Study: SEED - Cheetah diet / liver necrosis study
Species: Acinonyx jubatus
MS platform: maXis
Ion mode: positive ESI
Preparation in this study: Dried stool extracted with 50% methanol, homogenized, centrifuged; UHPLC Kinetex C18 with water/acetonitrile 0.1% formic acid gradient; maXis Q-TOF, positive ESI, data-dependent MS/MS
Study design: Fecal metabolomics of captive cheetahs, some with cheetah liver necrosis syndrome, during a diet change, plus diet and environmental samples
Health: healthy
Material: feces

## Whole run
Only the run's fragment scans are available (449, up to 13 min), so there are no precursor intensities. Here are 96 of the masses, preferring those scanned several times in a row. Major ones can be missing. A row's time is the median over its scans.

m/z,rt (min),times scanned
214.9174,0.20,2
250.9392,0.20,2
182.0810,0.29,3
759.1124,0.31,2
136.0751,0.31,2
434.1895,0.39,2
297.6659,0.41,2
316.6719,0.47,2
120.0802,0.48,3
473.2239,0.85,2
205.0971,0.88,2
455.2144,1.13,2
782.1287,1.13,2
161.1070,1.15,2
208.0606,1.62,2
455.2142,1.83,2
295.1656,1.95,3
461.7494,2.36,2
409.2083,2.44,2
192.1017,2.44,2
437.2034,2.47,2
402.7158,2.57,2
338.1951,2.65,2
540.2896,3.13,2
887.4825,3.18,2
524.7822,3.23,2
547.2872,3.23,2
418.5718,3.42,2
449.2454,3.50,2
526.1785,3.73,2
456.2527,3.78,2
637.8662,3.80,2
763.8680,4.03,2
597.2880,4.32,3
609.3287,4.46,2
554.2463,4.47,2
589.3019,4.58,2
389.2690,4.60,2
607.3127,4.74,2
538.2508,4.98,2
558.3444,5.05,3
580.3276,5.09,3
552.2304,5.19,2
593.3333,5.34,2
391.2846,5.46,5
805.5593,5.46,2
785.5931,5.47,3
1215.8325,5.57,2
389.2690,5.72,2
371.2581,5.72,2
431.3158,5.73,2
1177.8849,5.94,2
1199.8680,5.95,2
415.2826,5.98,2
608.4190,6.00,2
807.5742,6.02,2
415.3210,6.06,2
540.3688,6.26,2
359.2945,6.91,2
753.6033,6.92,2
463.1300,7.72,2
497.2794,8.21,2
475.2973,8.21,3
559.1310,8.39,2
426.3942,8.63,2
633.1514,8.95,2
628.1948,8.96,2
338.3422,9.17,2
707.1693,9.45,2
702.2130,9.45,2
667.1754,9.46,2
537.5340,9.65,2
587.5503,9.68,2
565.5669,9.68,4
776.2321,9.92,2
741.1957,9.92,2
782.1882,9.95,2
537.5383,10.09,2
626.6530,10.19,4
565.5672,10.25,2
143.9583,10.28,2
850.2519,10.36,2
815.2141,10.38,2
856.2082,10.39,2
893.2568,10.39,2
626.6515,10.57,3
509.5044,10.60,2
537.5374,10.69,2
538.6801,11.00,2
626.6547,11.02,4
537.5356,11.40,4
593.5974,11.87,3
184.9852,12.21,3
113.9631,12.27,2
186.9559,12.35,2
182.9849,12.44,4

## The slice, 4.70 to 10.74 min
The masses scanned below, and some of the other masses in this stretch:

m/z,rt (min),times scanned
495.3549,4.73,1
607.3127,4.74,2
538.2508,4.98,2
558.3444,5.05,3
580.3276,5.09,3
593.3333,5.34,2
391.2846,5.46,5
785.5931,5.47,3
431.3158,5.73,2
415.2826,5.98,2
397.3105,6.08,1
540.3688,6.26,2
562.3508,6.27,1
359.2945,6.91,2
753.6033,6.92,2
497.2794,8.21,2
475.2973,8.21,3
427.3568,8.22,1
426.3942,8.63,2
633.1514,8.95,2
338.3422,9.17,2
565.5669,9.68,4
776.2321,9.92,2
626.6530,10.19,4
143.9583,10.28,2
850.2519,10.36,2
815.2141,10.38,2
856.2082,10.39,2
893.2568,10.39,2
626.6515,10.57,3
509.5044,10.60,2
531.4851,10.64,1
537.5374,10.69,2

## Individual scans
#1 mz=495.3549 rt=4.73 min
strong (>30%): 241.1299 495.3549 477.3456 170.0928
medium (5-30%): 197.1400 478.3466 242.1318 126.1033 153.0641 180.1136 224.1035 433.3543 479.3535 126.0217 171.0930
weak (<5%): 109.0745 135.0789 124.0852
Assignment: Ion C26H47N4O5+, likely [M+H]+ of C26H46N4O5; structure open. Confidence 0.97.
Assigned peaks: 495.3549: C26H47N4O5+ precursor; 433.3543: C25H45N4O2+ (loss of CH2O3); 197.1400: C9H17N4O+; 180.1136: C9H14N3O+; 170.0928: C7H12N3O2+
Chance of each structure for C26H46N4O5 [M+H]+: CCCCCCCCCCCCCC(O)CC(=O)NCCC(=O)NC(Cc1cncn1C)C(=O)O (in silico) 0.06; Cn1cncc1CC(NC(=O)CCNC(=O)CCCCCCCCCCCCCCCO)C(=O)O (in silico) 0.04; something else 0.90

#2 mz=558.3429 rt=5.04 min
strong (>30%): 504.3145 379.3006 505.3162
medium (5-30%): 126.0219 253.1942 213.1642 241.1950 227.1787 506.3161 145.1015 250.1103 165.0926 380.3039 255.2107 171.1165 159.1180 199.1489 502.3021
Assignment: Ion C29H52NO7S+, likely [M+H]+ of C29H51NO7S; structure open. Confidence 0.90. Class: Steroids and steroid derivatives.
Assigned peaks: 504.3145: C29H46NO4S+ (loss of 3 H2O); 379.3006: C24H43OS+; 255.2107: C19H27+; 253.1942: C19H25+; 250.1103: C10H20NO4S+; 241.1950: C18H25+; 227.1787: C17H23+; 213.1642: C16H21+; 171.1165: C13H15+; 145.1015: C11H13+; 126.0219: C2H8NO3S+
Chance of each structure for C29H51NO7S [M+H]+: CC(CCCC(C)C1CCC2C3C(O)CC4CC(O)CCC4(C)C3CC(O)C12C)C(=O)NCCS(=O)(=O)O 0.44; something else 0.56

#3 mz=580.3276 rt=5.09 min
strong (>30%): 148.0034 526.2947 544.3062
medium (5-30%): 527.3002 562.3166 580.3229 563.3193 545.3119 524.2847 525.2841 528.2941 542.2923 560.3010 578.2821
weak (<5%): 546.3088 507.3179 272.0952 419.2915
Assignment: Appears at about the same time as scan 2, and together they fit one molecule, C29H51NO7S, as [M+H]+ there and [M+Na]+ here. That would make the ion C29H51NNaO7S+.
Assigned peaks: 580.3229: C29H51NNaO7S+ precursor; 562.3166: C29H49NNaO6S+ (loss of H2O); 528.2941: C25H47NNaO7S+ (loss of C4H4); 525.2841: C26H46NaO7S+ (loss of C3H5N)

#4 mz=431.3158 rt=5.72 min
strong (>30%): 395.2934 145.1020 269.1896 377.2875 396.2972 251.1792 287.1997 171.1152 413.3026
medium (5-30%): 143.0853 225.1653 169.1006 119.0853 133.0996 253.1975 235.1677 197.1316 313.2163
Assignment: Ion formula C27H43O4+; adduct and structure open. Confidence 1.00. Class: Steroids and steroid derivatives.
Assigned peaks: 413.3026: C27H41O3+ (loss of H2O); 395.2934: C27H39O2+ (loss of 2 H2O); 313.2163: C21H29O2+; 287.1997: C19H27O2+; 269.1896: C19H25O+; 235.1677: C15H23O2+; 197.1316: C15H17+; 169.1006: C13H13+; 143.0853: C11H11+; 119.0853: C9H11+
Chance of each structure: CC(CCCC(C)C1CCC2C3C(O)CC4CC(O)C(O)CC4(C)C3CC(O)C12C)C(=O)O as [M+H-2H2O]+ 0.13; CC1=C(CCC(C)CO)OC2CC3C4CCC5CC(O)CCC5(C)C4CC(=O)C3(C)C12 as [M+H]+ 0.05; something else 0.82

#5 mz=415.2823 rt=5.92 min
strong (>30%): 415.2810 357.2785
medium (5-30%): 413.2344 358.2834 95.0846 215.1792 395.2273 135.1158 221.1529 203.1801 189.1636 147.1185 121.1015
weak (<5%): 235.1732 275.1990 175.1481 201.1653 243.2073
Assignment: Ion formula C24H40NaO4+; adduct and structure open. Confidence 1.00. Class: Steroids and steroid derivatives.
Assigned peaks: 415.2810: C24H40NaO4+ precursor; 357.2785: C24H37O2+; 275.1990: C18H27O2+; 221.1529: C14H21O2+; 215.1792: C16H23+; 189.1636: C14H21+; 175.1481: C13H19+; 135.1158: C10H15+; 121.1015: C9H13+; 95.0846: C7H11+

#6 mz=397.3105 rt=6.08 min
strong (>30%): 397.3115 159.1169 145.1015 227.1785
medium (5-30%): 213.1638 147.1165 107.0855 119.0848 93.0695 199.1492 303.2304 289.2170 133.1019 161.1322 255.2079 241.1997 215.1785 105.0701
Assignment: Ion formula C27H41O2+; adduct and structure open. Confidence 0.99. Class: Steroids and steroid derivatives. Possibly formed in the source.
Assigned peaks: 397.3115: C27H41O2+ precursor; 303.2304: C20H31O2+ (loss of C7H10); 227.1785: C17H23+; 215.1785: C16H23+; 213.1638: C16H21+; 161.1322: C12H17+; 159.1169: C12H15+; 147.1165: C11H15+; 145.1015: C11H13+; 119.0848: C9H11+; 107.0855: C8H11+; 105.0701: C8H9+; 93.0695: C7H9+

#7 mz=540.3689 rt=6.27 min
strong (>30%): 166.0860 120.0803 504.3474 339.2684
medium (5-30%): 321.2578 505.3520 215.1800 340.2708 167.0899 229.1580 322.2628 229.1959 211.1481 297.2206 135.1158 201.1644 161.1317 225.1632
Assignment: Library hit: Phe-DCA; C33H49NO5; [M+H]+; CC(CCC(=O)NC(Cc1ccccc1)C(=O)O)C1CCC2C3CCC4CC(O)CCC4(C)C3CC(O)C12C. Could also be Phenylalanine conjugated chenodeoxycholic acid (CC(CCC(=O)NC(Cc1ccccc1)C(=O)O)C1CCC2C3C(O)CC4CC(O)CCC4(C)C3CCC12C).
Assigned peaks: 504.3474: C33H46NO3+ (loss of 2 H2O); 339.2684: C24H35O+; 321.2578: C24H33+; 297.2206: C21H29O+; 229.1580: C16H21O+; 225.1632: C17H21+; 211.1481: C16H19+; 166.0860: C9H12NO2+; 161.1317: C12H17+; 135.1158: C10H15+; 120.0803: C8H10N+

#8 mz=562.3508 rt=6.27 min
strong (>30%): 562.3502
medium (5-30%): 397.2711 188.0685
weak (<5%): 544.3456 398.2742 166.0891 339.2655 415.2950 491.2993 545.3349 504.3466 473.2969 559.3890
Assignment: Appears at about the same time as scan 7, and together they fit one molecule, C33H49NO5, as [M+H]+ there and [M+Na]+ here. [M+Na]+ of C33H49NO5: Phe-DCA, CC(CCC(=O)NC(Cc1ccccc1)C(=O)O)C1CCC2C3CCC4CC(O)CCC4(C)C3CC(O)C12C, or an isomer much like it. Confidence 0.91. Class: Steroids and steroid derivatives.
Assigned peaks: 562.3502: C33H49NNaO5+ precursor; 504.3466: C33H46NO3+; 491.2993: C29H42NNaO4+•; 415.2950: C28H40NaO+; 339.2655: C22H36NaO+; 188.0685: C9H11NNaO2+
Chance of each structure for C33H49NO5 [M+Na]+: Phe-DCA, CC(CCC(=O)NC(Cc1ccccc1)C(=O)O)C1CCC2C3CCC4CC(O)CCC4(C)C3CC(O)C12C 0.21; CC(CCC(=O)NC(Cc1ccccc1)C(=O)O)C1CCC2C3C(O)CC4CCCCC4(C)C3CC(O)C12C (in silico) 0.03; something else 0.76

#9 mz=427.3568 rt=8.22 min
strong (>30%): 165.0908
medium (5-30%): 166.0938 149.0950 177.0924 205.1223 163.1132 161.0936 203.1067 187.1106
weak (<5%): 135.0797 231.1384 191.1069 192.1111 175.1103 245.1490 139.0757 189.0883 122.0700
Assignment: Ion formula C29H47O2+; adduct and structure open. Confidence 0.94. Class: Prenol lipids.
Assigned peaks: 231.1384: C15H19O2+; 205.1223: C13H17O2+; 203.1067: C13H15O2+; 191.1069: C12H15O2+; 187.1106: C13H15O+; 175.1103: C12H15O+; 165.0908: C10H13O2+; 149.0950: C10H13O+; 135.0797: C9H11O+
Chance of each structure for C29H46O2 [M+H]+: CC(C)=CCCC(C)=CCCC(C)CCCC1(C)CCc2c(C)c(O)c(C)c(C)c2O1 0.48; something else 0.52

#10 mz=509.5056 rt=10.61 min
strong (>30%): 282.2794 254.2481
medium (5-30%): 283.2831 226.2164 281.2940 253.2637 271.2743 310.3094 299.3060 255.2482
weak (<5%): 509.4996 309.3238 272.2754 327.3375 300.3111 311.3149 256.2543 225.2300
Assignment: Tentatively N-[2-(tetradecanoylamino)ethyl]hexadecanamide, CCCCCCCCCCCCCCCC(=O)NCCNC(=O)CCCCCCCCCCCCC or a related isomer (C32H64N2O2, [M+H]+). Confidence 0.50. Class: Fatty Acyls.
Assigned peaks: 509.4996: C32H65N2O2+ precursor; 310.3094: C20H40NO+; 299.3060: C18H39N2O+; 282.2794: C18H36NO+; 281.2940: C18H37N2+; 271.2743: C16H35N2O+; 254.2481: C16H32NO+; 253.2637: C16H33N2+; 226.2164: C14H28NO+

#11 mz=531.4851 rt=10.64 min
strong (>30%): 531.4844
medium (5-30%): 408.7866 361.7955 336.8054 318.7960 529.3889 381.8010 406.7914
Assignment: Comes out with scan 10, and together they fit one molecule, C32H64N2O2, as [M+H]+ there and [M+Na]+ here. The ion is then C32H64N2NaO2+.

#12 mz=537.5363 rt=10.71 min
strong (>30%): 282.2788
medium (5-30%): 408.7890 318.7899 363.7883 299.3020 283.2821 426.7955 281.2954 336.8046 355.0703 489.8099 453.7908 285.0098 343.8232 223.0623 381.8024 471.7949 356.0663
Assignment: [M+H]+ of C34H68N2O2; probably N-[2-(hexadecanoylamino)ethyl]hexadecanamide, CCCCCCCCCCCCCCCC(=O)NCCNC(=O)CCCCCCCCCCCCCCC or a near isomer. Some main peaks are unassigned, so the spectrum may be mixed.

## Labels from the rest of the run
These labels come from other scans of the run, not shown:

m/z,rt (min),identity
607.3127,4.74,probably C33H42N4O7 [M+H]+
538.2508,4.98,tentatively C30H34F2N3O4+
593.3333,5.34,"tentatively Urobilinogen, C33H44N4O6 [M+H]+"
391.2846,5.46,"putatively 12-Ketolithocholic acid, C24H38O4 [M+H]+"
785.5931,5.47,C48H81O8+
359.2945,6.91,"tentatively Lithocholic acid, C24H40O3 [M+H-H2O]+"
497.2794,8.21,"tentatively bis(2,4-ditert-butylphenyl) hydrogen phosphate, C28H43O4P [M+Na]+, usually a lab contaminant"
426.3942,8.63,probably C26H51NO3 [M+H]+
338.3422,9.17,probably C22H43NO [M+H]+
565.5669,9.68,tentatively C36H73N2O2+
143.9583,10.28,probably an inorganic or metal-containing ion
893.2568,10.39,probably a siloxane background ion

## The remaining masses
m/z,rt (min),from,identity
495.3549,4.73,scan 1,probably C26H46N4O5 [M+H]+
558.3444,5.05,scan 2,probably C29H51NO7S [M+H]+
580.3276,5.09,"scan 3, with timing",probably [M+Na]+ of the molecule that gives 558.3444 (C29H51NO7S)
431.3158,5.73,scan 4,C27H43O4+
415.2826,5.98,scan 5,C24H40NaO4+
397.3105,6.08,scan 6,C27H41O2+
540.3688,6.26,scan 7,"putatively Phe-DCA or an isomer, C33H49NO5 [M+H]+"
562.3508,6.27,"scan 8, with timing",probably [M+Na]+ of the molecule that gives 540.3688 (putatively Phe-DCA or an isomer)
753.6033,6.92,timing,probably [2M+H]+ of the molecule that gives 359.2945 (tentatively Lithocholic acid)
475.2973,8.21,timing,"probably [M+H]+ of the molecule that gives 497.2794 (C28H43O4P), usually a lab contaminant"
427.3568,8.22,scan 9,C29H47O2+
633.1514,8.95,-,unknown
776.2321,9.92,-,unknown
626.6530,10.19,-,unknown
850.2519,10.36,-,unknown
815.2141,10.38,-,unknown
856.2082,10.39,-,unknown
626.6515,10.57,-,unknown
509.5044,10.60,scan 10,"tentatively N-[2-(tetradecanoylamino)ethyl]hexadecanamide or an isomer, C32H64N2O2 [M+H]+, usually a lab contaminant"
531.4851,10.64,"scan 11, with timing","probably [M+Na]+ of the molecule that gives 509.5044 (C32H64N2O2), usually a lab contaminant"
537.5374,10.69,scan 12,"likely N-[2-(hexadecanoylamino)ethyl]hexadecanamide or an isomer, C34H68N2O2 [M+H]+ (the spectrum may be mixed), usually a lab contaminant"

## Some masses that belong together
- At 5.05 min, 2 masses probably come from one molecule, C29H51NO7S: 558.3444 [M+H]+ and 580.3276 [M+Na]+.
- At 6.26 min, 2 masses probably come from one molecule, putatively Phe-DCA or an isomer (C33H49NO5): 540.3688 [M+H]+ and 562.3508 [M+Na]+.
- At 6.91 min, 2 masses probably come from one molecule, tentatively Lithocholic acid (C24H40O3): 359.2945 [M+H-H2O]+ and 753.6033 [2M+H]+.
- At 8.21 min, 2 masses probably come from one molecule, tentatively bis(2,4-ditert-butylphenyl) hydrogen phosphate (C28H43O4P), usually a lab contaminant: 497.2794 [M+Na]+ and 475.2973 [M+H]+.
- At 10.60 min, 2 masses probably come from one molecule, tentatively N-[2-(tetradecanoylamino)ethyl]hexadecanamide or an isomer (C32H64N2O2), usually a lab contaminant: 509.5044 [M+H]+ and 531.4851 [M+Na]+.